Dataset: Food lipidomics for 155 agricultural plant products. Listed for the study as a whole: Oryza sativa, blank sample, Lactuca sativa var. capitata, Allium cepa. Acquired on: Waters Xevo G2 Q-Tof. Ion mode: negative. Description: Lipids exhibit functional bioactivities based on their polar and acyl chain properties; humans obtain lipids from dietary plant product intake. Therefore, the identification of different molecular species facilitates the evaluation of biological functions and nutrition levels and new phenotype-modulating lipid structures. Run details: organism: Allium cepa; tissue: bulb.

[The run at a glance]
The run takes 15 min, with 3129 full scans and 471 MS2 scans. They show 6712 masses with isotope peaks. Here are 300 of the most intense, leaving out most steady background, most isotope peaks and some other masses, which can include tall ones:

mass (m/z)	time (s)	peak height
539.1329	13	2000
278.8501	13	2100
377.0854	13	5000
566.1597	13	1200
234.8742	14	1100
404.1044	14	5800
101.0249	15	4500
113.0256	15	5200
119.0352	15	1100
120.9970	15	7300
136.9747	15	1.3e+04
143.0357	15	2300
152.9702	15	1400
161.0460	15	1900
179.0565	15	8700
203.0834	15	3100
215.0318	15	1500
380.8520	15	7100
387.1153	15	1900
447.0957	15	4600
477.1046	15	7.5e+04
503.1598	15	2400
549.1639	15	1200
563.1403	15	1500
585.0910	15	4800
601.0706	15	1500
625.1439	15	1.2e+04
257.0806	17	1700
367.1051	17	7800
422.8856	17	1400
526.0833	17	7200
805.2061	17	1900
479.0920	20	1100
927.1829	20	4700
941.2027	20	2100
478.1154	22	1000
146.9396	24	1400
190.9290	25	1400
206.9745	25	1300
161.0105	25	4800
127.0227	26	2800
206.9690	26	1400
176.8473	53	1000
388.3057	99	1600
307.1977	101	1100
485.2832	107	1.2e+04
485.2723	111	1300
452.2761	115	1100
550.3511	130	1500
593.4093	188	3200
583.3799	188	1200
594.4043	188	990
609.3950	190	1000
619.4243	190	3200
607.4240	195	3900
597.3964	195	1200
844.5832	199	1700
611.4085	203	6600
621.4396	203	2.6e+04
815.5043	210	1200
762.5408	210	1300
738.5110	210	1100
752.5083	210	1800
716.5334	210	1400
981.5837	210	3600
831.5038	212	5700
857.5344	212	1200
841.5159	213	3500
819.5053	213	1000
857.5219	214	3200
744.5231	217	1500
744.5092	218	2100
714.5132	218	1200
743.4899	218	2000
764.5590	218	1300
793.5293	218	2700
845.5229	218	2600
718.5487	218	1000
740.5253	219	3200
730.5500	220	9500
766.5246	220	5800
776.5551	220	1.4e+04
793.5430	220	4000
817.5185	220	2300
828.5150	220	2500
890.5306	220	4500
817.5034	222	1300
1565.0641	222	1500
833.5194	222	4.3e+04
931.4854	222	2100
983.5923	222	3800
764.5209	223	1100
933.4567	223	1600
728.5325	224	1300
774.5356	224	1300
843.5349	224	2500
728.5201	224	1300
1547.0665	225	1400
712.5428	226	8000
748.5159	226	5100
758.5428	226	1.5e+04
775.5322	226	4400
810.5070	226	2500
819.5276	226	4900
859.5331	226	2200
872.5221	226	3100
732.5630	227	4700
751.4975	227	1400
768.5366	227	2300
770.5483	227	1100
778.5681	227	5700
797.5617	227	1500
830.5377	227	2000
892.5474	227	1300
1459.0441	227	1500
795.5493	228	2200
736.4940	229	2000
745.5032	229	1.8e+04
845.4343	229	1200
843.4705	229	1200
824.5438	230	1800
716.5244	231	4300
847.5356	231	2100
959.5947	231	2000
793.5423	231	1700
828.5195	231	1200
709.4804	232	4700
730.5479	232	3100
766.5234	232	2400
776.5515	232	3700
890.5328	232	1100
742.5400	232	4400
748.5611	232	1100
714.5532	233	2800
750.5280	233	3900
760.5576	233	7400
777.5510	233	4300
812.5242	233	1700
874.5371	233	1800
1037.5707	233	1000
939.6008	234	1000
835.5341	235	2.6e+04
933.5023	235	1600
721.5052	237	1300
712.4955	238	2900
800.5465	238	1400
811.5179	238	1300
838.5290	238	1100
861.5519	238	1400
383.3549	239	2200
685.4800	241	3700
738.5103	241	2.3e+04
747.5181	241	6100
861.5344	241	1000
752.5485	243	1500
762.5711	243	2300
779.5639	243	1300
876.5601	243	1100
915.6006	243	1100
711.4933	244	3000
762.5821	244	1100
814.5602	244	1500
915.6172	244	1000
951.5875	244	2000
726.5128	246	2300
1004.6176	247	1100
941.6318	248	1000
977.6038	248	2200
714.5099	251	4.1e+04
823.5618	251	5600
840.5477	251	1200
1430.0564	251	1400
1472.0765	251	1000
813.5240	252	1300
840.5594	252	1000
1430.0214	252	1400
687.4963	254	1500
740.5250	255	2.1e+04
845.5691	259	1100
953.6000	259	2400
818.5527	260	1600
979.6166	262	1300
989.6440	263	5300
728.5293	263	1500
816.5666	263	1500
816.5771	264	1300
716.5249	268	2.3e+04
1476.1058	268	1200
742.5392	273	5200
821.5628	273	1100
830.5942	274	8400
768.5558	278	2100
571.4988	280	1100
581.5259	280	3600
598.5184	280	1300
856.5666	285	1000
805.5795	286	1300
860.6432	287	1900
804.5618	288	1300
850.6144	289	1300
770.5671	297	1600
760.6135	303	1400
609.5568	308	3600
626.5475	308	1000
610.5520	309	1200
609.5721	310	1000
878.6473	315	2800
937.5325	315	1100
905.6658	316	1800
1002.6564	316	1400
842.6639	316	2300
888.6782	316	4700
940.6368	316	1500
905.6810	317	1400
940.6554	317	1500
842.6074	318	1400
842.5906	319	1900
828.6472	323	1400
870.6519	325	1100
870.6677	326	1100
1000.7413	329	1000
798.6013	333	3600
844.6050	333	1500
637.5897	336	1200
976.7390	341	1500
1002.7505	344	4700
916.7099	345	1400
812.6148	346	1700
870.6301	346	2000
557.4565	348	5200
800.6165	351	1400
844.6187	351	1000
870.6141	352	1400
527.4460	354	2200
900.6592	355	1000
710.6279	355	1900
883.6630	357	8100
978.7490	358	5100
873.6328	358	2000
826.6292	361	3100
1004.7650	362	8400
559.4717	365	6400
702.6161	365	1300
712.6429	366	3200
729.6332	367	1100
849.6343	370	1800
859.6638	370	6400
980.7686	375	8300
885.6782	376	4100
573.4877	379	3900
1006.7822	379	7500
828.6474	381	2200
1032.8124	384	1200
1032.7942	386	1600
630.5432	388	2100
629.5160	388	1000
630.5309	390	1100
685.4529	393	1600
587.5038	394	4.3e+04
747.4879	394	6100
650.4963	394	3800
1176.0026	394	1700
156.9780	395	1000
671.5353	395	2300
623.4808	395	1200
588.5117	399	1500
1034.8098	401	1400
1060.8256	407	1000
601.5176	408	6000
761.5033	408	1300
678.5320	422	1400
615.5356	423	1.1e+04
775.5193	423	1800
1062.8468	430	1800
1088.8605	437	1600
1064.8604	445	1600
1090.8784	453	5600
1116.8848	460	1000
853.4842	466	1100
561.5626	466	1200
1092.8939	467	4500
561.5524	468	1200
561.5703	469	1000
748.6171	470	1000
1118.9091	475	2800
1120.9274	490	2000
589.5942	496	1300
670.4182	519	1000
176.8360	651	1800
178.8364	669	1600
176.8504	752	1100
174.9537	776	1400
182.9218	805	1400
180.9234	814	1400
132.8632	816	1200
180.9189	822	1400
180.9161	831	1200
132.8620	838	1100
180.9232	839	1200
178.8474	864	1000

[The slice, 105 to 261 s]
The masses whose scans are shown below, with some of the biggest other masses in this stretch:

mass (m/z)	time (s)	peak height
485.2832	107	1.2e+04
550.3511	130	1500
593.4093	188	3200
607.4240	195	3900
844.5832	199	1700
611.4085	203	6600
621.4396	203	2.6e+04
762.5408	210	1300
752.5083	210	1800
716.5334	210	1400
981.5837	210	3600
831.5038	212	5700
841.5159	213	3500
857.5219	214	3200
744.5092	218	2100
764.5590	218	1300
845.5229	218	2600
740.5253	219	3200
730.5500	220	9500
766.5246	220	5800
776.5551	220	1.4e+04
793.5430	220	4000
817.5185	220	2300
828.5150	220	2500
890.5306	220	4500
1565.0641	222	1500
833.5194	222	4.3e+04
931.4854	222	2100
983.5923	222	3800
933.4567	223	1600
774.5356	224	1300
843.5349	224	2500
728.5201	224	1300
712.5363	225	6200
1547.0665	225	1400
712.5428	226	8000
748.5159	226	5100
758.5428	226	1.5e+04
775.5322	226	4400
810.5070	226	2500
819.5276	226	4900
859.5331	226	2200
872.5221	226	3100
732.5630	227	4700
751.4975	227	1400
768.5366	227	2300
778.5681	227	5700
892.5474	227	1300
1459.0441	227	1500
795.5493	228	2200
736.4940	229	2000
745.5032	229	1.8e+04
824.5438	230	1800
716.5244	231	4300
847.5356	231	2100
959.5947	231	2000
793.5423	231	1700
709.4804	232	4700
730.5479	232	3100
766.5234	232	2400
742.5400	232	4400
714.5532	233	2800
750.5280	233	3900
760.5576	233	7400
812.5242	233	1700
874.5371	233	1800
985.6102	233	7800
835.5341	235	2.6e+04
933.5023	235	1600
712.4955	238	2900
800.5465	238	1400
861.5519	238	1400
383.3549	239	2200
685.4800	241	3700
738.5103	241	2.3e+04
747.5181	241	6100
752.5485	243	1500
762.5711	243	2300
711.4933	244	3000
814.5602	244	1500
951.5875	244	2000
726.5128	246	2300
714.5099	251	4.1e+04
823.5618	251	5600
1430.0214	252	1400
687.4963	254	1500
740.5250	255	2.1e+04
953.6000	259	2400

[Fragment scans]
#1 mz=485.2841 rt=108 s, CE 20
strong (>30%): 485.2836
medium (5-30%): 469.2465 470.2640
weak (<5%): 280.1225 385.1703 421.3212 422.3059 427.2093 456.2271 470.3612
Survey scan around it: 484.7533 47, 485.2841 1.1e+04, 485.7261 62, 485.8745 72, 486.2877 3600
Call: Best ion formula, uncertain: C29H42O4P-. This scan alone may not settle the call.

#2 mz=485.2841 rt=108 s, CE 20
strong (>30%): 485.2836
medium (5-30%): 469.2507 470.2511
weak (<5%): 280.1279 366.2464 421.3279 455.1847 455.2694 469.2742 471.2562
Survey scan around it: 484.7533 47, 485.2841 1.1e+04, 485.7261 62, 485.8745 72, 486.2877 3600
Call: Best ion formula, uncertain: C29H42O4P-. This scan alone may not settle the call.

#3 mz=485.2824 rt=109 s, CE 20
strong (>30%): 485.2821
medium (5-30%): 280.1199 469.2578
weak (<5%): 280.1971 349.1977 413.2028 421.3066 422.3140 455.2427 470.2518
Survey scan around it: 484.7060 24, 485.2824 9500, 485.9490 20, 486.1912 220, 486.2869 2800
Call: Best ion formula, uncertain: C29H42O4P-. This scan alone may not settle the call.

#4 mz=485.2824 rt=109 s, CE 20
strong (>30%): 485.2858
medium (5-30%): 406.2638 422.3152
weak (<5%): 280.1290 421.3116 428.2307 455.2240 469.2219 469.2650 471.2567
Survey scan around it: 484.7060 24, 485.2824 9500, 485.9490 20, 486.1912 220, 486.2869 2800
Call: Best ion formula, uncertain: C29H42O4P-. This scan alone may not settle the call.

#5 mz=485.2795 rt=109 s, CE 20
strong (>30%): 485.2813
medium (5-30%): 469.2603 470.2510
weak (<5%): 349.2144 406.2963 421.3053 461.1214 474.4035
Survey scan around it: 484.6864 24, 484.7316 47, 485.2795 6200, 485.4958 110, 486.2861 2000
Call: Best ion formula, uncertain: C22H45O9S-. This spectrum alone may not be enough to confirm it.

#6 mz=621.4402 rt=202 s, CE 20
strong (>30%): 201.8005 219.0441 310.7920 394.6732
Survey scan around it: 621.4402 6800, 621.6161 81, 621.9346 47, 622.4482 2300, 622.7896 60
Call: Best ion formula, uncertain: C36H61O8-. Much of the strong signal is not assigned to this ion.

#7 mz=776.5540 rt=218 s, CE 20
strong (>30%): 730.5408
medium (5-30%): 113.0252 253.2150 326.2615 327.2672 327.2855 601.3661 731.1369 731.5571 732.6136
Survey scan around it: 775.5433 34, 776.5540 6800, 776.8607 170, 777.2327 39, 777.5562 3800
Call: Composition C41H78NO12-; not identified further. This scan alone may not settle the call.

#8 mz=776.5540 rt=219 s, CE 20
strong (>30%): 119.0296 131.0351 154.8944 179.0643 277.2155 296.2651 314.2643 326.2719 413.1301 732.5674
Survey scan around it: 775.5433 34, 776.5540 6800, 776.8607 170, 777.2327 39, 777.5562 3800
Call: Composition C41H78NO12-; not identified further. Another ion of the same compound would help confirm this.

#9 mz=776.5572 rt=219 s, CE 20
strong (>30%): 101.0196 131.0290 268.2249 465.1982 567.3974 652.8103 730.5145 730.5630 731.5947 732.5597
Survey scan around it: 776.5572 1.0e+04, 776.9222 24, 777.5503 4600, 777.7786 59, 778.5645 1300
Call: Best ion formula, uncertain: C41H78NO12-. Another ion of the same compound would help confirm this.

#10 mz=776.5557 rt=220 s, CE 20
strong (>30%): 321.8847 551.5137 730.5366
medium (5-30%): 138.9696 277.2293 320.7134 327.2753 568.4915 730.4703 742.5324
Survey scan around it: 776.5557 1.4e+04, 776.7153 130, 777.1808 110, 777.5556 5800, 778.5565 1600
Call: Composition C41H78NO12-; not identified further. Another ion of the same compound would help confirm this. Much of the strong signal is not assigned to this ion.

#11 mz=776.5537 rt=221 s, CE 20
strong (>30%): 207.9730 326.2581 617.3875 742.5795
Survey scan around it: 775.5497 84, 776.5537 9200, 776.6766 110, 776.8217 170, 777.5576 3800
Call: Best ion formula, uncertain: C41H78NO12-.
Annotated peaks:
- 617.3875 C32H57O11-
- 207.9730 C4H2NO9-

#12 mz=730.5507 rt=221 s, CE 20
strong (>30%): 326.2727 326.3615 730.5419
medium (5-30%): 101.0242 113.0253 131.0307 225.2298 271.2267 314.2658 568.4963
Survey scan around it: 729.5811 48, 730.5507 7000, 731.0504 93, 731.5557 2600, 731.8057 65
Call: Comes out with scan 7, and together they fit one molecule, C40H77NO10, as [M+HCOO]- there and [M-H]- here. Going by this scan only: Neutral losses: C6H10O5 to 568.4963. By mass alone: 113.0253 C5H5O3-, 101.0242 C4H5O3-.

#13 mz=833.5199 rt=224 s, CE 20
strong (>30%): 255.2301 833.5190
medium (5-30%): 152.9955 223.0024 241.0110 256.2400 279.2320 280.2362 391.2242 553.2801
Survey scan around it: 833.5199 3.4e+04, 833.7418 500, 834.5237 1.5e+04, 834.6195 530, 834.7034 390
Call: Composition C43H78O13P-; not identified further. Class: Glycerophospholipids.
Annotated peaks:
- 833.5190 precursor
- 553.2801 C25H46O11P-
- 391.2242 C19H36O6P-
- 279.2320 C18H31O2-
- 241.0110 C6H10O8P-
- 152.9955 C3H6O5P-

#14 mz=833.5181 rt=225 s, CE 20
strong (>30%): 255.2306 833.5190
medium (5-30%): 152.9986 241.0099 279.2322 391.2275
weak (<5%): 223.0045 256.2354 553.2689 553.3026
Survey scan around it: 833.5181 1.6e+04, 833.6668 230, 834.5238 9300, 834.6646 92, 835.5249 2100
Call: Composition C43H78O13P-; not identified further.

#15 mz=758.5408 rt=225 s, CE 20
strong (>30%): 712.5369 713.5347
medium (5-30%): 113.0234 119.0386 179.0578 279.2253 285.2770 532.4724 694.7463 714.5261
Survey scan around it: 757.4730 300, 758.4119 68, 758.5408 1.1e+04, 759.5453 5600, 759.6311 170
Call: Best ion formula, uncertain: C41H76NO11-.
Annotated peaks:
- 712.5369 C40H74NO9-
- 532.4724 C34H62NO3-

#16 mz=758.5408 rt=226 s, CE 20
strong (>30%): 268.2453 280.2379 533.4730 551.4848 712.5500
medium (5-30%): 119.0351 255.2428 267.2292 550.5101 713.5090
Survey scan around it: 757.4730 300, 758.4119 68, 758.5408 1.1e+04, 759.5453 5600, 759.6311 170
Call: Best ion formula, uncertain: C41H76NO11-. This scan alone may not settle the call.

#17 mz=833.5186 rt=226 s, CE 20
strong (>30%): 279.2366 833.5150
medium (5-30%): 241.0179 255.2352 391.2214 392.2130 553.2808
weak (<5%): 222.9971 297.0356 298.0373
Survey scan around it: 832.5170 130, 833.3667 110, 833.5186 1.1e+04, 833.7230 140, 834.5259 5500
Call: Composition C43H78O13P-; not identified further. This scan alone may not settle the call.

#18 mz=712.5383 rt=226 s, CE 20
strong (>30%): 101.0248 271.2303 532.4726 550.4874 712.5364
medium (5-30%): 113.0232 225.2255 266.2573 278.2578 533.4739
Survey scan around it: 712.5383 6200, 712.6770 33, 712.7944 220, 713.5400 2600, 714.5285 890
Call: Appears at about the same time as scan 15, and the two masses fit one molecule, C40H75NO9, as [M+HCOO]- there and [M-H]- here. Probably HexCer 34:2;O3, C40H75NO9, as [M-H]-. This scan alone may not settle the call.
Annotated peaks:
- 712.5364 precursor
- 550.4874 C34H64NO4-
- 532.4726 C34H62NO3-
- 271.2303 C19H29N-•
- 101.0248 C4H5O3-

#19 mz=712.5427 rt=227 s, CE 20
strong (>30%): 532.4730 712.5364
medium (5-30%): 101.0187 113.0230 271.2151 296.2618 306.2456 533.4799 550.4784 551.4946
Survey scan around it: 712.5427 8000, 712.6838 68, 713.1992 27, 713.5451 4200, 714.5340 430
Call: Appears at about the same time as scan 15, and the two masses fit one molecule, C40H75NO9, as [M+HCOO]- there and [M-H]- here. Probably HexCer 34:2;O3, C40H75NO9, as [M-H]-.
Annotated peaks:
- 712.5364 precursor
- 550.4784 C38H62O2-•
- 533.4799 C31H65O6-
- 532.4730 C34H62NO3-
- 306.2456 C19H32NO2-

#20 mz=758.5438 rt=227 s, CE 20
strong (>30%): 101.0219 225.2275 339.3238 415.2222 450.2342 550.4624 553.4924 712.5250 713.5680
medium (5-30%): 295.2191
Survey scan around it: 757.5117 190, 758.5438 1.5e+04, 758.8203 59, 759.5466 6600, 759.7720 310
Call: Comes out with scan 18, and the two masses fit one molecule, C40H75NO9, as [M-H]- there and [M+HCOO]- here. The ion is then C41H76NO11-.

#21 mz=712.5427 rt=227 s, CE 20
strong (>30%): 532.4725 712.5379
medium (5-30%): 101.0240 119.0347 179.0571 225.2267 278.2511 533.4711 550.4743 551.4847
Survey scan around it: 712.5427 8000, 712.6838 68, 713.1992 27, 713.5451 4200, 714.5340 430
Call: Comes out with scan 15, and together they fit one molecule, C40H75NO9, as [M+HCOO]- there and [M-H]- here. Probably HexCer 34:2;O3, C40H75NO9, as [M-H]-. This scan alone may not settle the call.
Annotated peaks:
- 712.5379 precursor
- 551.4847 C38H63O2-
- 550.4743 C38H62O2-•
- 533.4711 C38H61O-
- 532.4725 C34H62NO3-
- 179.0571 C6H11O6-
- 119.0347 C4H7O4-
- 101.0240 C4H5O3-

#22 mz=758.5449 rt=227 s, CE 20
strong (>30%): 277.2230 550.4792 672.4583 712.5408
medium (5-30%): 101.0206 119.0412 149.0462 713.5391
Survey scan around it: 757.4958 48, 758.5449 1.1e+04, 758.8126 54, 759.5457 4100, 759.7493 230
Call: Elutes with scan 18, and together they fit one molecule, C40H75NO9, as [M-H]- there and [M+HCOO]- here. That would make the ion C41H76NO11-.
Annotated peaks:
- 712.5408 C40H74NO9-
- 672.4583 C40H64O8-•
- 550.4792 C38H62O2-•
- 149.0462 C5H9O5-

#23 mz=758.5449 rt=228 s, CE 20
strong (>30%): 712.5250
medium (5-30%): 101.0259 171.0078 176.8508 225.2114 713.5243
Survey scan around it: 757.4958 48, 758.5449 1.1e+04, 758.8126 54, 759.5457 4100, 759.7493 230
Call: Elutes with scan 18, and together they fit one molecule, C40H75NO9, as [M-H]- there and [M+HCOO]- here. The ion is then C41H76NO11-.

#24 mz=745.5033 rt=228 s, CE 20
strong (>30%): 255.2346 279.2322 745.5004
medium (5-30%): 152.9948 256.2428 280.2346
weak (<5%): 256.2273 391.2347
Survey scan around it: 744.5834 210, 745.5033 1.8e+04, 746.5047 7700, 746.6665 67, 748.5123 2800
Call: phosphatidylglycerol (or its isomer BMP); PG 16:0_18:2; C40H75O10P; [M-H]-. Chain lengths come from the fragments; sn-positions and double-bond positions are open.
Annotated peaks:
- 745.5004 precursor
- 279.2322 C18H31O2-
- 255.2346 C16H31O2-

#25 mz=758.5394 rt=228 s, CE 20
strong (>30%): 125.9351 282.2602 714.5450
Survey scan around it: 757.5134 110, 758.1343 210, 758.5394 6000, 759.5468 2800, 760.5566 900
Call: Appears at about the same time as scan 18, and the two masses fit one molecule, C40H75NO9, as [M-H]- there and [M+HCOO]- here. That would make the ion C41H76NO11-.

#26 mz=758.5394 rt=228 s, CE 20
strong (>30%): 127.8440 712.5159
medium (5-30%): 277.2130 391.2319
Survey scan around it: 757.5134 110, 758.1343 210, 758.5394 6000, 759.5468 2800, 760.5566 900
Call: Comes out with scan 18, and together they fit one molecule, C40H75NO9, as [M-H]- there and [M+HCOO]- here. So this ion is probably C41H76NO11-.
Annotated peaks:
- 712.5159 C40H72O10-•
- 391.2319 C19H35O8-

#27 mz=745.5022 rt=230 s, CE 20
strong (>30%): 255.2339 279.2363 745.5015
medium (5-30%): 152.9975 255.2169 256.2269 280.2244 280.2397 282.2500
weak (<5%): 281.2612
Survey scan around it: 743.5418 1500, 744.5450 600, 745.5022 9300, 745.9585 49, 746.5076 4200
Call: Composition C40H74O10P-; not identified further. This scan alone may not settle the call. Much of the strong signal is not assigned to this ion.

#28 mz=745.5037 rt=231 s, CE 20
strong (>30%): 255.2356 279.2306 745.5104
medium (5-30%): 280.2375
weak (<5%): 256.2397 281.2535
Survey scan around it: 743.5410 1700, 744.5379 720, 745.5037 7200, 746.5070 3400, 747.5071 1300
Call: Composition C40H74O10P-; not identified further. This scan alone may not settle the call.

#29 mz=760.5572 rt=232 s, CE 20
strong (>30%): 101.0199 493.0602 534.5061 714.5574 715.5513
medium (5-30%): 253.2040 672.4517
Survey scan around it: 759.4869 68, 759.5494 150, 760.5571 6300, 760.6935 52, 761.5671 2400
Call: Composition C41H78NO11-; not identified further.

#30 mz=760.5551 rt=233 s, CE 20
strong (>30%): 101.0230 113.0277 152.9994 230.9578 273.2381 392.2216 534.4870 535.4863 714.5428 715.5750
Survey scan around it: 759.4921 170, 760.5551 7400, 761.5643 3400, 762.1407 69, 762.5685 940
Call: Best ion formula, uncertain: C41H78NO11-.

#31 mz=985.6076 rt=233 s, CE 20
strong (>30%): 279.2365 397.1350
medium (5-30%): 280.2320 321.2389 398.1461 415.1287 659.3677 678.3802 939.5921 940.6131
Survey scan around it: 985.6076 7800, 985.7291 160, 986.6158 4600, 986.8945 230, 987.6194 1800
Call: Best ion formula, uncertain: C52H90O15P-.

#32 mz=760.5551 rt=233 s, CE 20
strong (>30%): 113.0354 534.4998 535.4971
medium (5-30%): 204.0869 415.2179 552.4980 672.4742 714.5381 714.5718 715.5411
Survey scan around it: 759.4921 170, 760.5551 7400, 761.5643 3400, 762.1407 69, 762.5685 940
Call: Best ion formula, uncertain: C41H78NO11-. Another ion of the same compound would help confirm this.
Annotated peaks:
- 715.5411 C40H75O10-
- 672.4742 C36H66NO10-
- 552.4980 C34H66NO4-
- 415.2179 C17H35O11-
- 204.0869 C8H14NO5-

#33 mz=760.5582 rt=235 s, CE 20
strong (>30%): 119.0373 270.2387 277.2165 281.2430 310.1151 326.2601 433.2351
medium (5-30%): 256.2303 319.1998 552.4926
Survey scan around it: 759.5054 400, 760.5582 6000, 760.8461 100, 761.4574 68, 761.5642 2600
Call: Best ion formula, uncertain: C41H78NO11-.
Annotated peaks:
- 552.4926 C38H64O2-•
- 326.2601 C23H34O-•
- 310.1151 C11H20NO9-
- 277.2165 C18H29O2-
- 119.0373 C7H5NO-•

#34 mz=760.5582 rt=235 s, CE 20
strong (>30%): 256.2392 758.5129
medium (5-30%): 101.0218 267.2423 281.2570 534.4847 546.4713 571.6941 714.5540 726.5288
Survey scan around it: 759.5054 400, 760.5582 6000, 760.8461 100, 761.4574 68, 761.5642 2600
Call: Composition C41H78NO11-; not identified further. This scan alone may not settle the call.

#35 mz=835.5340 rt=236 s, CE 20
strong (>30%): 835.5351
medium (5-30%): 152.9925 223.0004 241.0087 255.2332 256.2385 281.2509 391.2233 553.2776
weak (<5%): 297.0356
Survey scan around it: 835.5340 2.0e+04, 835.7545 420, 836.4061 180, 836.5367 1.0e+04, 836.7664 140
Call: Composition C43H80O13P-; not identified further.

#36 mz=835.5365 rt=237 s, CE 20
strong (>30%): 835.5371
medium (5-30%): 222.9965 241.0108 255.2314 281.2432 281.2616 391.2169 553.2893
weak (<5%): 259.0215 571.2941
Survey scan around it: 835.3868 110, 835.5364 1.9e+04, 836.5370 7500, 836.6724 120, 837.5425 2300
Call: Composition C43H80O13P-; not identified further. This scan alone may not settle the call.

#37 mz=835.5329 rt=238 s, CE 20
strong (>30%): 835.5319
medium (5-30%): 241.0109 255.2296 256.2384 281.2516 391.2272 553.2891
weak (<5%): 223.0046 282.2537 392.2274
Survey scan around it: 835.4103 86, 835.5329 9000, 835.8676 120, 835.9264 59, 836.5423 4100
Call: Composition C43H80O13P-; not identified further. This scan alone may not settle the call.

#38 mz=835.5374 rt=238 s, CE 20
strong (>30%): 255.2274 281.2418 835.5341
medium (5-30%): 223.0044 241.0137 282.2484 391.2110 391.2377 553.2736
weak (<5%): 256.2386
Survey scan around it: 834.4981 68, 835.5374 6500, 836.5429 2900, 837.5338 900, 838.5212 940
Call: Tentatively the lipid PI 34:1 (C43H81O13P, [M-H]-).

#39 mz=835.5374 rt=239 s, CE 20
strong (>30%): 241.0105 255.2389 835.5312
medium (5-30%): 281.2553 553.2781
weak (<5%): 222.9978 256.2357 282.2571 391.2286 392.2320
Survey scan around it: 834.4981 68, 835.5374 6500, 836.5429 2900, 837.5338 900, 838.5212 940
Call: Composition C43H80O13P-; not identified further.

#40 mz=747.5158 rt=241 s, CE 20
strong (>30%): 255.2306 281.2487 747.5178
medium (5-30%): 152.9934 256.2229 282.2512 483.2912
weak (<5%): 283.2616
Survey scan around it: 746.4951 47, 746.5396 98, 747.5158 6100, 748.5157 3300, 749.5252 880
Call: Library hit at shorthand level: PG 34:1 | C40H77O10P | [M-H]-.
Annotated peaks:
- 747.5178 precursor
- 281.2487 C18H33O2-

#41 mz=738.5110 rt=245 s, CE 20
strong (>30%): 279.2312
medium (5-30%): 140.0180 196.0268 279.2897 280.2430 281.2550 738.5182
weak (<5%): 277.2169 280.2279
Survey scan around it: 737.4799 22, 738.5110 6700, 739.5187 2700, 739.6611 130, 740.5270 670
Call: Composition C41H73NO8P-; not identified further. This scan alone may not settle the call.

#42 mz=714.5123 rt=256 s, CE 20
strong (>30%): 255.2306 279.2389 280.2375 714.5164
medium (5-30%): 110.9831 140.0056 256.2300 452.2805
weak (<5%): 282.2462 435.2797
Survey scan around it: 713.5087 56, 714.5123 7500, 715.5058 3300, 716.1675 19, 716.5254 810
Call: Composition C39H73NO8P-; not identified further. This scan alone may not settle the call. Much of the strong signal is not assigned to this ion.

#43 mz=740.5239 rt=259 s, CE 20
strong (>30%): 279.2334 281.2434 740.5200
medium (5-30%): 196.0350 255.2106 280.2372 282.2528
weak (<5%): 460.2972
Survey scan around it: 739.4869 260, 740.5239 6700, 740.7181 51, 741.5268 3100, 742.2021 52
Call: Composition C41H75NO8P-; not identified further. This scan alone may not settle the call.

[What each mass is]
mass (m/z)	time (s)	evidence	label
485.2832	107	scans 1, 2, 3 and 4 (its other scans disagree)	tentatively C29H42O4P-
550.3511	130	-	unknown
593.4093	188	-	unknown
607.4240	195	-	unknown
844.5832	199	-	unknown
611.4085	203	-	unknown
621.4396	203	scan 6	tentatively C36H61O8- (the spectrum may be mixed)
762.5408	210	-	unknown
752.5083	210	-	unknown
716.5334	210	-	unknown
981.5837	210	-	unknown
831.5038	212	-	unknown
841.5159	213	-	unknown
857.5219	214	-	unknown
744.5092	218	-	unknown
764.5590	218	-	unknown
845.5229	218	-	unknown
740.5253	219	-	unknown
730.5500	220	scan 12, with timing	probably [M-H]- of the molecule that gives 776.5551 (C40H77NO10)
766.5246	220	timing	probably [M+Cl]- of the molecule that gives 776.5551 (C40H77NO10)
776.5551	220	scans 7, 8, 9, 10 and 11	probably C41H78NO12-, which with 730.5500, 766.5246 and 793.5430 fits [M+HCOO]- of C40H77NO10
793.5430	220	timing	probably [M+NO3]- of the molecule that gives 776.5551 (C40H77NO10)
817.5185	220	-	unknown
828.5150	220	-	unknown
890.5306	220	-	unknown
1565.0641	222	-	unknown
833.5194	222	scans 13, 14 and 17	C43H78O13P-
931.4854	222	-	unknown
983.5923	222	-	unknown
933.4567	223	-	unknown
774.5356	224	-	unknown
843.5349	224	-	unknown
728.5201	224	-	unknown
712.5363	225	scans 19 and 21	likely HexCer 34:2;O3, C40H75NO9 [M-H]-
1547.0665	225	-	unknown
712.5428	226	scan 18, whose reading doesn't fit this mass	unknown
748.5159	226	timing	probably [M+Cl]- of the molecule that gives 712.5363 (likely HexCer 34:2;O3)
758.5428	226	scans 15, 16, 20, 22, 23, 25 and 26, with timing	probably [M+HCOO]- of the molecule that gives 712.5363 (likely HexCer 34:2;O3)
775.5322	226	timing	probably [M+NO3]- of the molecule that gives 712.5363 (likely HexCer 34:2;O3)
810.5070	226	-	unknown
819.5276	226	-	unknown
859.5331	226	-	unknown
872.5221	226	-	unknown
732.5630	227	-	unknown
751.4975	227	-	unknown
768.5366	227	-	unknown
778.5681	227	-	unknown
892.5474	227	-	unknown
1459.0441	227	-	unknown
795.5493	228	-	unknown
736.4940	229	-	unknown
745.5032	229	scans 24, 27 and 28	PG 16:0_18:2 or its isomer BMP, C40H75O10P [M-H]-
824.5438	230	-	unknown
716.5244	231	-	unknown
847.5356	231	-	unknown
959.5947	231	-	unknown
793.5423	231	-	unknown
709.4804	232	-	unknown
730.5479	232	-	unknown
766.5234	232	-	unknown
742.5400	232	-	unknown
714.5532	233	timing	probably [M-H]- of the molecule that gives 760.5576 (C40H77NO9)
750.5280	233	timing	probably [M+Cl]- of the molecule that gives 760.5576 (C40H77NO9)
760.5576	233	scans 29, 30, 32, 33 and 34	probably C41H78NO11-, which with 714.5532 and 750.5280 fits [M+HCOO]- of C40H77NO9
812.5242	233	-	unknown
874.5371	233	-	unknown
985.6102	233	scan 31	tentatively C52H90O15P-
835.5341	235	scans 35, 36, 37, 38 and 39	tentatively PI 34:1, C43H81O13P [M-H]-
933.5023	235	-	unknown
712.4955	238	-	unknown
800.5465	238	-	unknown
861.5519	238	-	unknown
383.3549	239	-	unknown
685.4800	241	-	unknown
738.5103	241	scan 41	probably C41H73NO8P-
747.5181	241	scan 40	putatively PG 34:1 or its isomer BMP, C40H77O10P [M-H]-
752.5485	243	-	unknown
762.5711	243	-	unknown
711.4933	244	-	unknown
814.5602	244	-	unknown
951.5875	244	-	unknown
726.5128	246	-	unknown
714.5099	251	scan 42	probably C39H73NO8P- (the spectrum may be mixed)
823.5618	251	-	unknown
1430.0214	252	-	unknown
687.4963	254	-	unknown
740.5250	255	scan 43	probably C41H75NO8P-
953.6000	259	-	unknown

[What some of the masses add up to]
- At 220 s, 4 masses probably come from one molecule, C40H77NO10: 776.5551 [M+HCOO]-, 730.5500 [M-H]-, 766.5246 [M+Cl]- and 793.5430 [M+NO3]-.
- At 225 s, 4 masses probably come from one molecule, likely HexCer 34:2;O3 (C40H75NO9): 712.5363 [M-H]-, 758.5428 [M+HCOO]-, 748.5159 [M+Cl]- and 775.5322 [M+NO3]-.
- At 233 s, 3 masses probably come from one molecule, C40H77NO9: 760.5576 [M+HCOO]-, 714.5532 [M-H]- and 750.5280 [M+Cl]-.